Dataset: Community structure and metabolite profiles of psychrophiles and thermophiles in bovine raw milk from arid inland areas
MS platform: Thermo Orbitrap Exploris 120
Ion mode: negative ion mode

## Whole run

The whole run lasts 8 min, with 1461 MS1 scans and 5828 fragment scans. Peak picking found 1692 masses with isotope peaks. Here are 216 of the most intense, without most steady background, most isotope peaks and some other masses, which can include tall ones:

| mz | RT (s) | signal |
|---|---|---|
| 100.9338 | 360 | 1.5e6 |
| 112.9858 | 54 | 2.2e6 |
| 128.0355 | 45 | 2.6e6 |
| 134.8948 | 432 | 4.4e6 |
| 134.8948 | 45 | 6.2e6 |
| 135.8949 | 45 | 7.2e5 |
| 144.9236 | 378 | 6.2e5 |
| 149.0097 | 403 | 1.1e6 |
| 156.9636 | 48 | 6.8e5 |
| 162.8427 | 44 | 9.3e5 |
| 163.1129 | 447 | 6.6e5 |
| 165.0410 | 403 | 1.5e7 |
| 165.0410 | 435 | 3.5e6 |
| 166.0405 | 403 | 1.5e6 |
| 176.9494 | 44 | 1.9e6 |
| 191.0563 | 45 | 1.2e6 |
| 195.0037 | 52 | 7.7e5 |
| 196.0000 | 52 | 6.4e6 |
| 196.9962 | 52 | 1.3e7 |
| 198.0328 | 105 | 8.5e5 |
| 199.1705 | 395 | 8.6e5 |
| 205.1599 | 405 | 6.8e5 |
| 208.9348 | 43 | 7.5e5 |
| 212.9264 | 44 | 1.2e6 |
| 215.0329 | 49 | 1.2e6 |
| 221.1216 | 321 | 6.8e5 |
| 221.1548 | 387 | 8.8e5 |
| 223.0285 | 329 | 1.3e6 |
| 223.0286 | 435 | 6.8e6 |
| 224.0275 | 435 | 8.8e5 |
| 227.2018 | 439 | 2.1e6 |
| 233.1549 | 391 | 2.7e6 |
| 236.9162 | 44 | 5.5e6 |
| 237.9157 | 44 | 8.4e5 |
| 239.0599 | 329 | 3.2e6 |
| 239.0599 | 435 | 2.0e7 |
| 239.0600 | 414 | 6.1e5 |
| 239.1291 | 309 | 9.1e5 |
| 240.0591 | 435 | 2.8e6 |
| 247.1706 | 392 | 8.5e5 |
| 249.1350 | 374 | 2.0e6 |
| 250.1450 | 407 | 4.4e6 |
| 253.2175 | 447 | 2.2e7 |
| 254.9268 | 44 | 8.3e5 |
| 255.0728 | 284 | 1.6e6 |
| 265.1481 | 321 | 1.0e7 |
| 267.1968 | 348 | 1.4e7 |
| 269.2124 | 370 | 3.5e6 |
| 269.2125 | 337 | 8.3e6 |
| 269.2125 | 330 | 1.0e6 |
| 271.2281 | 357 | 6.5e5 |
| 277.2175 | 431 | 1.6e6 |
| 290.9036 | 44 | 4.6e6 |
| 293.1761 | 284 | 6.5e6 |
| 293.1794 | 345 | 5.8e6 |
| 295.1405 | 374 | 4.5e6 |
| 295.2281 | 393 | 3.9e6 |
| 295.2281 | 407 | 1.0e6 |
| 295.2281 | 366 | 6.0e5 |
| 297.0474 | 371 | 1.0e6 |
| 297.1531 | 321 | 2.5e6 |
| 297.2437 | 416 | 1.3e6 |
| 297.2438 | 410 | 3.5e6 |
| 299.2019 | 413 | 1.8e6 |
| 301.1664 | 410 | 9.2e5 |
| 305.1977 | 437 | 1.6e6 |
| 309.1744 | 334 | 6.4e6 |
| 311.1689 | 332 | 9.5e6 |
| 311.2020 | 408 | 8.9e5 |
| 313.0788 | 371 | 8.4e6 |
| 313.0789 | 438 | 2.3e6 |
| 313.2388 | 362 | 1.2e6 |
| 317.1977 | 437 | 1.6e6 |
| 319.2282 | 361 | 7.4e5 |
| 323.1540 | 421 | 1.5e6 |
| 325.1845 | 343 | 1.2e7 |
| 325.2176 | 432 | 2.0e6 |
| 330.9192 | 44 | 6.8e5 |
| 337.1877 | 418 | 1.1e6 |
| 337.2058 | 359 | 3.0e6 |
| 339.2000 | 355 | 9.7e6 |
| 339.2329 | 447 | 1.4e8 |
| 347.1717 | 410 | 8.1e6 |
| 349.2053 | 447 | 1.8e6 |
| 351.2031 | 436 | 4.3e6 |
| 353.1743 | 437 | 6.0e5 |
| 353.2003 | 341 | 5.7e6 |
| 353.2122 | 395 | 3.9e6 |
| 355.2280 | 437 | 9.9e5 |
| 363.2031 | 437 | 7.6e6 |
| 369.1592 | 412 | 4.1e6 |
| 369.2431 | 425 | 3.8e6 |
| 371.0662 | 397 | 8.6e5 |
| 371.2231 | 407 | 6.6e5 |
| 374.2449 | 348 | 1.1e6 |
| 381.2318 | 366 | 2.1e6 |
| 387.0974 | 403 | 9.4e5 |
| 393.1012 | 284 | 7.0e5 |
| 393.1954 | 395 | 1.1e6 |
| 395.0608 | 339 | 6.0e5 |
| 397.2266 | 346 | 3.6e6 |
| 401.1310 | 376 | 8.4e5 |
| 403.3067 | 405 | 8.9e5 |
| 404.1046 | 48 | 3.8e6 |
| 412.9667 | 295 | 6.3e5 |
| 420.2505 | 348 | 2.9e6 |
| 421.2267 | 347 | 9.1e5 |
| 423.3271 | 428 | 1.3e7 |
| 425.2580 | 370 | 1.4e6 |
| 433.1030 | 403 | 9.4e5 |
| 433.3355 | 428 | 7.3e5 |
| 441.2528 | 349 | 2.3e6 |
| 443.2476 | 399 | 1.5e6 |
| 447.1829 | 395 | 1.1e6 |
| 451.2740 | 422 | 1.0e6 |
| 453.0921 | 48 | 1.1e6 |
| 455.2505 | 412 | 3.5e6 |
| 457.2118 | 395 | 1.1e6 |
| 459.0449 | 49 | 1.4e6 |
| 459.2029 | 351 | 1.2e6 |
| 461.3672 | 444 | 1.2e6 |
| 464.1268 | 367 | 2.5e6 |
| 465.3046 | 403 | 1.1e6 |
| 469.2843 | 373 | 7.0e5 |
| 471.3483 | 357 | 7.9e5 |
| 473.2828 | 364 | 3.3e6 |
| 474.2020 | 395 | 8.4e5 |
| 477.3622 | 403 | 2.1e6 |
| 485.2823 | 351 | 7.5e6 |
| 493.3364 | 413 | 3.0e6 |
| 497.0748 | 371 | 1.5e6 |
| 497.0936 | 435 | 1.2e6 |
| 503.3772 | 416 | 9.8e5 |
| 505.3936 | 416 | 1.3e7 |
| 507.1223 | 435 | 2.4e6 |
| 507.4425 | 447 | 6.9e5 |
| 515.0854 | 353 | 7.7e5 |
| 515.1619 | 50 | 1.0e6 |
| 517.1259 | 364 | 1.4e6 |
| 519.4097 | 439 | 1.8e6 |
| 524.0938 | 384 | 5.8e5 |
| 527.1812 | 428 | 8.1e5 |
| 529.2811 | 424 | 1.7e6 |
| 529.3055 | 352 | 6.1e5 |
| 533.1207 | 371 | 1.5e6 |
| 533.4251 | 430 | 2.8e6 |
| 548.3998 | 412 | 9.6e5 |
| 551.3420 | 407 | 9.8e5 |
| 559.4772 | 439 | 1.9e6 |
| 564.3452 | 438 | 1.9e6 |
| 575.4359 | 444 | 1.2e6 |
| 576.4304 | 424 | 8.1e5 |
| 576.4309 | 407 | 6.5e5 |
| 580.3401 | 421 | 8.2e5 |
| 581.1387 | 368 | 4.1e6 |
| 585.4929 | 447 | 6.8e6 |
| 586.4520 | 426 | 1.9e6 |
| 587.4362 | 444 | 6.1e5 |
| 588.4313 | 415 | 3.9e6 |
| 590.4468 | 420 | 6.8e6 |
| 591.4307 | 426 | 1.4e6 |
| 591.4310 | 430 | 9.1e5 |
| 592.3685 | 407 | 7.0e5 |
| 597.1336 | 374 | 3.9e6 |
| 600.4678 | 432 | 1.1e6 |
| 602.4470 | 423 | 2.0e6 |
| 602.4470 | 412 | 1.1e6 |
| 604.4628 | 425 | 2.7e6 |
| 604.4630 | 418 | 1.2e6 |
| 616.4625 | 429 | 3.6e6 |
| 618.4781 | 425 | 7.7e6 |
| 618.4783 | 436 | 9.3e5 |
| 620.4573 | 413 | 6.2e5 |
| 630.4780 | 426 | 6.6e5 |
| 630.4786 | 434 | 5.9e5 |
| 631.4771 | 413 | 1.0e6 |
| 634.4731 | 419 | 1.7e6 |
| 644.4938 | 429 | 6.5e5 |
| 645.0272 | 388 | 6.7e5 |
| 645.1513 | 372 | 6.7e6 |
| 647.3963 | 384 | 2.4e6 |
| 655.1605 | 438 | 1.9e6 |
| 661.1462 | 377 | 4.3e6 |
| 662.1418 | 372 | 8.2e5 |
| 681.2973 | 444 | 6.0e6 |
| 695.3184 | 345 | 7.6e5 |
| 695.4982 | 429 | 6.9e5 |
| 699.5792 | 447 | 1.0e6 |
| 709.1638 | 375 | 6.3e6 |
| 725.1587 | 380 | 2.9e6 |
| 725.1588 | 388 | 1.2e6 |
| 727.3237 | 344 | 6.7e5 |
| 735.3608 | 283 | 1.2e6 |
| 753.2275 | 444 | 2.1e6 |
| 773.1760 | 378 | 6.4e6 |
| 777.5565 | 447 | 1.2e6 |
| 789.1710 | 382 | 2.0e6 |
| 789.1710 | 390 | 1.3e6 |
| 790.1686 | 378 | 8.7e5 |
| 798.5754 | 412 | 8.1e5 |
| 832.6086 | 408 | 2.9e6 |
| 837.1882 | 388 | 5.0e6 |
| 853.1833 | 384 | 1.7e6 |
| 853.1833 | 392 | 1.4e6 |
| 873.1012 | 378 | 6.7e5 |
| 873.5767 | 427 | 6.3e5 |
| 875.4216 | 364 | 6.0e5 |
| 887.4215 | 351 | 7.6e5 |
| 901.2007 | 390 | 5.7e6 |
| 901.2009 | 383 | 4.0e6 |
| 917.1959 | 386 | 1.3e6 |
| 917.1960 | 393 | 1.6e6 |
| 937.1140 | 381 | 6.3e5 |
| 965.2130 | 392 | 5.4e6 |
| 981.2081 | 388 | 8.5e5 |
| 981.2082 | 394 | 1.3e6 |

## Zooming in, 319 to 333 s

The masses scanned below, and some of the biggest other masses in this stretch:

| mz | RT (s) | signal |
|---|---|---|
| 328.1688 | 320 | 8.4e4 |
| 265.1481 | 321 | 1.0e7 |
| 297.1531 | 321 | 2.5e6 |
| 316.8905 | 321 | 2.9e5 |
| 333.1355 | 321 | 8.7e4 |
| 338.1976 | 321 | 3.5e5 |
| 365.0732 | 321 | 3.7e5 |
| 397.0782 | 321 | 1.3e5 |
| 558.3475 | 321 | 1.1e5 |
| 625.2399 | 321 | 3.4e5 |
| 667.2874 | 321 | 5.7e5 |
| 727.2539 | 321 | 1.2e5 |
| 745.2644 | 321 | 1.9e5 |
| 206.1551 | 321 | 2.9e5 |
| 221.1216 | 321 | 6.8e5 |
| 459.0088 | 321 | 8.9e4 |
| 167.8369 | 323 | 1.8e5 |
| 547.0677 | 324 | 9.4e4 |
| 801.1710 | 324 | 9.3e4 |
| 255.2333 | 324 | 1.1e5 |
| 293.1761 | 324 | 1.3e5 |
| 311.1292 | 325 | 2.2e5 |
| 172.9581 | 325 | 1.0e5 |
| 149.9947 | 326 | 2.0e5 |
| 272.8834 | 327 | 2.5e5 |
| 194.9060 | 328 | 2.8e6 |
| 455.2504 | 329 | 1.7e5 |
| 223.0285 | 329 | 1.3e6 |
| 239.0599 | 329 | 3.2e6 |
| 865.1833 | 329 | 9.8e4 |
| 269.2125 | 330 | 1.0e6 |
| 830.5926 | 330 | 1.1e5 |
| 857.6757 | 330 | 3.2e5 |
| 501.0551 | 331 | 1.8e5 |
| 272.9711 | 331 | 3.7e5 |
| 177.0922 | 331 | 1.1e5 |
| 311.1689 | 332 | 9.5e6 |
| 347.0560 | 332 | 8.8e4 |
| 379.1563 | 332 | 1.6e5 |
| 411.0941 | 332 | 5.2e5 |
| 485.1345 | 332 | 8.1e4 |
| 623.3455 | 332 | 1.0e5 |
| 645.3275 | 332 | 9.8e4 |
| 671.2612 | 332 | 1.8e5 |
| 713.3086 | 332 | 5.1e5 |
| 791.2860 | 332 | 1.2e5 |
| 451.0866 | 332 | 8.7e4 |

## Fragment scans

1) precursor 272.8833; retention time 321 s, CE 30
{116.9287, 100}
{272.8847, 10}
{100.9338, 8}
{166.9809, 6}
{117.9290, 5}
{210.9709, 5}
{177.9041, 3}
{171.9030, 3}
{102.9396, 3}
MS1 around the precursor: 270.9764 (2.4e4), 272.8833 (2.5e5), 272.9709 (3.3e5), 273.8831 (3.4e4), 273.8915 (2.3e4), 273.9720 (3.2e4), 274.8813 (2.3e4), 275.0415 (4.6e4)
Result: Reads as inorganic or metal-containing ion. Confidence 0.80. The spectrum may be mixed.

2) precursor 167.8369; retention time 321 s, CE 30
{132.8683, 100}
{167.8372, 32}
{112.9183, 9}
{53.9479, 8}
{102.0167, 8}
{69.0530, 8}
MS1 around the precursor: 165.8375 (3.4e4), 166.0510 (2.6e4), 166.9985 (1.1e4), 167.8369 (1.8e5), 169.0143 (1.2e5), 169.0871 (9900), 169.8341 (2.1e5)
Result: Reads as inorganic or metal-containing ion. Confidence 0.65.

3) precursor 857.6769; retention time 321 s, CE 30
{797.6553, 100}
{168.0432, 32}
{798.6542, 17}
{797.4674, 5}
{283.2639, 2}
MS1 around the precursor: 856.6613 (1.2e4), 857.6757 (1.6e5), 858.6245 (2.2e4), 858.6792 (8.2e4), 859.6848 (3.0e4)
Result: sphingomyelin; SM 42:2;O2; C47H93N2O6P; [M+HCOO]-.
Fragment ions:
168.0432 C4H11NO4P-
797.6553 C46H90N2O6P-

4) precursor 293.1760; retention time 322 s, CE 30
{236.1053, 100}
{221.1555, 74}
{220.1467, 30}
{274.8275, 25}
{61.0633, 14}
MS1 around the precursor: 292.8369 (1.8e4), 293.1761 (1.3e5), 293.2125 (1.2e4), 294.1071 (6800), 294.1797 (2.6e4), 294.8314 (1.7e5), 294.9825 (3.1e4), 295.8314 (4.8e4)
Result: Ion C17H25O4-, likely [M-H]- of C17H26O4; structure open. Confidence 0.98.
Fragment ions:
220.1467 C14H20O2-•
221.1555 C14H21O2-
236.1053 C13H16O4-•

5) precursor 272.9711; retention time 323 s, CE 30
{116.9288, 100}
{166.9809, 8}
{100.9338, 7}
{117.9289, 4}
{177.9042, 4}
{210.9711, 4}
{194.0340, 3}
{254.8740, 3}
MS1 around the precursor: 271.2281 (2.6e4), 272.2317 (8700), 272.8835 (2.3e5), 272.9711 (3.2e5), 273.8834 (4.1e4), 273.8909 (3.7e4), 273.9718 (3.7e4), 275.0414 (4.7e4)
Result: Reads as inorganic or metal-containing ion. Confidence 0.80.

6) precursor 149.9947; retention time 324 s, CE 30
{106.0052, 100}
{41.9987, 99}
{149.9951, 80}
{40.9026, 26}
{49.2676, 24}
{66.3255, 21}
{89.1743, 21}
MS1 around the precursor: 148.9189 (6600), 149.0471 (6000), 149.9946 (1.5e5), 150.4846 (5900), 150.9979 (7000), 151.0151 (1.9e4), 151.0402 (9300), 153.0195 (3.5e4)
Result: Ion C5N3O3-, likely [M-H]- of C5HN3O3; structure open.

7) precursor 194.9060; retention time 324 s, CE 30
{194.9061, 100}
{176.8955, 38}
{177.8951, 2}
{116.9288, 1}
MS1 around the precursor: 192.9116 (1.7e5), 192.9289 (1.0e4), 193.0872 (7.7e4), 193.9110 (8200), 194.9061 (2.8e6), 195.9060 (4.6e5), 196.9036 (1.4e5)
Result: Reads as inorganic or metal-containing ion. Confidence 0.80.

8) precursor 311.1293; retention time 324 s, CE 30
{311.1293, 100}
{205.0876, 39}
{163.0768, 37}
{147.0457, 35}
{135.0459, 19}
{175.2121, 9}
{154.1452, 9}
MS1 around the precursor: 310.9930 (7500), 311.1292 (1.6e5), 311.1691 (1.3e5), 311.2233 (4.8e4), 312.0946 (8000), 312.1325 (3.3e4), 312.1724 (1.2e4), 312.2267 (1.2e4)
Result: Ion C19H19O4-, likely [M-H]- of C19H20O4; structure open. Confidence 0.99.
Fragment ions:
135.0459 C8H7O2-
147.0457 C9H7O2-
163.0768 C10H11O2-
205.0876 C12H13O3-
311.1293 C19H19O4- precursor
Possible structures for C19H20O4 [M-H]- (probability):
Tetrahydrobisdemethoxydiferuloylmethane, O=C(CCc1ccc(O)cc1)CC(=O)CCc1ccc(O)cc1 0.09
7-(3,4-dihydroxyphenyl)-1-(4-hydroxyphenyl)hept-5-en-3-one, O=C(CC=CCc1ccc(O)c(O)c1)CCc1ccc(O)cc1 0.04
something else 0.87

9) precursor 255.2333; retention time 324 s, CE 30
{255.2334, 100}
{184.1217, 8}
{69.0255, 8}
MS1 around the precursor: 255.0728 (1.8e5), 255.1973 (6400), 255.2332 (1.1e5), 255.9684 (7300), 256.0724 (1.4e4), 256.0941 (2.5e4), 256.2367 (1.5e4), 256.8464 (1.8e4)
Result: Tentative composition C16H31O2-. This scan alone may not settle the call. The spectrum may be mixed.

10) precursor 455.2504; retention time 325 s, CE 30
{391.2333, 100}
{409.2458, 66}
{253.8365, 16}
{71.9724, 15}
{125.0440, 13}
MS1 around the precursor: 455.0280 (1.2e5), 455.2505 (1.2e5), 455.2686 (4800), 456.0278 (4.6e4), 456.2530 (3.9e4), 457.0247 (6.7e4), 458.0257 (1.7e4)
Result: Neutral losses: CH2O2 to 409.2458, CH2O2 + H2O to 391.2333. No confident formula. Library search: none. The spectrum may be mixed.

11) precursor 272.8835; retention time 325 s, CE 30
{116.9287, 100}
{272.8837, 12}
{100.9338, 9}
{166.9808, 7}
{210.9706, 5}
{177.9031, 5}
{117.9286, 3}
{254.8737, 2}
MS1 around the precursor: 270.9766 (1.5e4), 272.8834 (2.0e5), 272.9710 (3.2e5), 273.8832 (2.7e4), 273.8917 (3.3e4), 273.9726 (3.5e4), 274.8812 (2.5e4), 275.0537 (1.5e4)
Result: Reads as inorganic or metal-containing ion. Confidence 0.65. The spectrum may be mixed.

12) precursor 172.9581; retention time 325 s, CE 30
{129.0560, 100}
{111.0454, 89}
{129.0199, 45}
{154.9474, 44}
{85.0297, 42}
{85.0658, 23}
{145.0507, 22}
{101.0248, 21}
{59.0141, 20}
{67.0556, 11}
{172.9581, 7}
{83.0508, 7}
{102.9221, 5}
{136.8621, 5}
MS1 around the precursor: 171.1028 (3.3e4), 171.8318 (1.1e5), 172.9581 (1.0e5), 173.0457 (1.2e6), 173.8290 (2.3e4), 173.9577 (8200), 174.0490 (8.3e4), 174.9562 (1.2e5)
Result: Neutral losses: H2O to 154.9474. No confident formula. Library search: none. The spectrum may be mixed.

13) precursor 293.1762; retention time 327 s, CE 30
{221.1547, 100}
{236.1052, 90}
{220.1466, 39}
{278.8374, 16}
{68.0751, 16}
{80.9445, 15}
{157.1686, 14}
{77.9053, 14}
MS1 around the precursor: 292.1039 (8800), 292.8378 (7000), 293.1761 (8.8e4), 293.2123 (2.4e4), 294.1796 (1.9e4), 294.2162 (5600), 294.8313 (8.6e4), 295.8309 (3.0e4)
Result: Ion C17H25O4-, likely [M-H]- of C17H26O4; structure open. Confidence 0.96.
Fragment ions:
220.1466 C14H20O2-•
221.1547 C14H21O2-
236.1052 C13H16O4-•
Possible structures for C17H26O4 [M-H]- (probability):
CC(C)(C)C1=CC(O)(CCC(=O)O)C=C(C(C)(C)C)C1=O 0.14
something else 0.86

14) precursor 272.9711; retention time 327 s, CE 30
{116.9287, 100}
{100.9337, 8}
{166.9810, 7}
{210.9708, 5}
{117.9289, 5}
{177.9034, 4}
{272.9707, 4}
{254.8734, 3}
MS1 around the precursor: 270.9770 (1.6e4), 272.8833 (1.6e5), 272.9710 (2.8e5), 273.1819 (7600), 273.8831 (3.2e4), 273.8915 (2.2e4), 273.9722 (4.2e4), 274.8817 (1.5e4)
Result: Reads as inorganic or metal-containing ion. Confidence 0.80.

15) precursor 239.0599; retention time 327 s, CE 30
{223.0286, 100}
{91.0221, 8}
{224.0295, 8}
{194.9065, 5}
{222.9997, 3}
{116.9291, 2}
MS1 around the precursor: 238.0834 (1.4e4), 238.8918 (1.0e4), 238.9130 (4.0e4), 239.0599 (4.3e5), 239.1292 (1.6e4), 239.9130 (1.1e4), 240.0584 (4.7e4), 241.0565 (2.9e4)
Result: Tentative formulas, best first: C8H15O6S- 0.70; C11H12ClN2O2- 0.14. The first would be C8H16O6S as [M-H]-. Under C8H15O6S-: assigned product ions: 223.0286 C7H11O6S-, 91.0221 C3H7OS-. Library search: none.

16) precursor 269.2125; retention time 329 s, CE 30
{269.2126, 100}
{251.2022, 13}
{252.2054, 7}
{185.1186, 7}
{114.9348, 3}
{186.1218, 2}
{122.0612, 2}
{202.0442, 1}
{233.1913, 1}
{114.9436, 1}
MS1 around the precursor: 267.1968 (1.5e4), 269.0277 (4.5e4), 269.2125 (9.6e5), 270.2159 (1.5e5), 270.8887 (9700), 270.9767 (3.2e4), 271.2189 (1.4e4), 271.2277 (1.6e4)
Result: Ion formula C16H29O3-; adduct and structure open. Confidence 0.92.
Fragment ions:
185.1186 C10H17O3-
233.1913 C16H25O-
251.2022 C16H27O2-
269.2126 C16H29O3- precursor

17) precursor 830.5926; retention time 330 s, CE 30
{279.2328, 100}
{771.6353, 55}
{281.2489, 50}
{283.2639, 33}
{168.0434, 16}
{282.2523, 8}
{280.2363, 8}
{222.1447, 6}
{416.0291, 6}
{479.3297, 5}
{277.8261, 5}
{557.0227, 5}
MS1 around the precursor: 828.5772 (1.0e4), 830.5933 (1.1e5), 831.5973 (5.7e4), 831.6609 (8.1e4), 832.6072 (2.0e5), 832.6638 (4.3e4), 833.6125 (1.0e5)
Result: Ion C45H85NO10P-, likely [M+HCOO]- of C44H84NO8P; structure open. Confidence 0.97. Likely class: Glycerophospholipids.
Fragment ions:
168.0434 C4H11NO4P-
279.2328 C18H31O2-
281.2489 C18H33O2-
283.2639 C18H35O2-
479.3297 C28H48O4P-

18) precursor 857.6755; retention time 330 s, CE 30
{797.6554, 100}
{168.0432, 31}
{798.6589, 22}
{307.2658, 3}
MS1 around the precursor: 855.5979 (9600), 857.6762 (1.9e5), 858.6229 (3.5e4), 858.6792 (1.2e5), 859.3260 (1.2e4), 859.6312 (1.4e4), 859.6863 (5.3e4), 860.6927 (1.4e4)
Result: [M+HCOO]- of SM 42:2;O2, C47H93N2O6P (rule-based lipid annotation).
Fragment ions:
168.0432 C4H11NO4P-
797.6554 C46H90N2O6P-

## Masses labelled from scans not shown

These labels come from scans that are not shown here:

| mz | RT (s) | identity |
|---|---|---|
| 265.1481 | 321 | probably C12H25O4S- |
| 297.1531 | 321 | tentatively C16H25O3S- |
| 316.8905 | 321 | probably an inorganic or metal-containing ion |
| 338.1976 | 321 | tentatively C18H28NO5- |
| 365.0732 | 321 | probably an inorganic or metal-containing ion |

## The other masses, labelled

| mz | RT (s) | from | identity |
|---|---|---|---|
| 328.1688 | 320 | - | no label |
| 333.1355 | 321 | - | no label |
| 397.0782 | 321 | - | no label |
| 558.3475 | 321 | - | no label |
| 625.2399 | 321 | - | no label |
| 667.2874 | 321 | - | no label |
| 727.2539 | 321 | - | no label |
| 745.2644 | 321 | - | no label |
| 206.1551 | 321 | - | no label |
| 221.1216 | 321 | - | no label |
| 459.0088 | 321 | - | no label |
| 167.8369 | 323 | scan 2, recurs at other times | probably an inorganic or metal-containing ion (perhaps background, or a peak's tail) |
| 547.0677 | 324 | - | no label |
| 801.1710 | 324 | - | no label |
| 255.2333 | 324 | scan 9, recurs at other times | tentatively C16H31O2- (the spectrum may be mixed) (perhaps background, or a peak's tail) |
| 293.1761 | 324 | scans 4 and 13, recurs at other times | probably C17H26O4 [M-H]- (perhaps background, or a peak's tail) |
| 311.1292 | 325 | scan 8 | probably C19H20O4 [M-H]- |
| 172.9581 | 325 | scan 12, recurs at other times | no label (perhaps background, or a peak's tail) |
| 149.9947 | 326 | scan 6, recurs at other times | probably C5HN3O3 [M-H]- (perhaps background, or a peak's tail) |
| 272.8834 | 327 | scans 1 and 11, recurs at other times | probably an inorganic or metal-containing ion (perhaps background, or a peak's tail) |
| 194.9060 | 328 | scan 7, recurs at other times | probably an inorganic or metal-containing ion (perhaps background, or a peak's tail) |
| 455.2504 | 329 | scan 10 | no label |
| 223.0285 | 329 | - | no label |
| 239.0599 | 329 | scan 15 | no label |
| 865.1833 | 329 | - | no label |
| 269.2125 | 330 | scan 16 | C16H29O3- |
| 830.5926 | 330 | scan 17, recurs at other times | probably C44H84NO8P [M+HCOO]- (perhaps background, or a peak's tail) |
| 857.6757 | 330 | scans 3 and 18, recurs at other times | SM 42:2;O2, C47H93N2O6P [M+HCOO]- (perhaps background, or a peak's tail) |
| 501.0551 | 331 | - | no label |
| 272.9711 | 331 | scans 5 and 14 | probably an inorganic or metal-containing ion |
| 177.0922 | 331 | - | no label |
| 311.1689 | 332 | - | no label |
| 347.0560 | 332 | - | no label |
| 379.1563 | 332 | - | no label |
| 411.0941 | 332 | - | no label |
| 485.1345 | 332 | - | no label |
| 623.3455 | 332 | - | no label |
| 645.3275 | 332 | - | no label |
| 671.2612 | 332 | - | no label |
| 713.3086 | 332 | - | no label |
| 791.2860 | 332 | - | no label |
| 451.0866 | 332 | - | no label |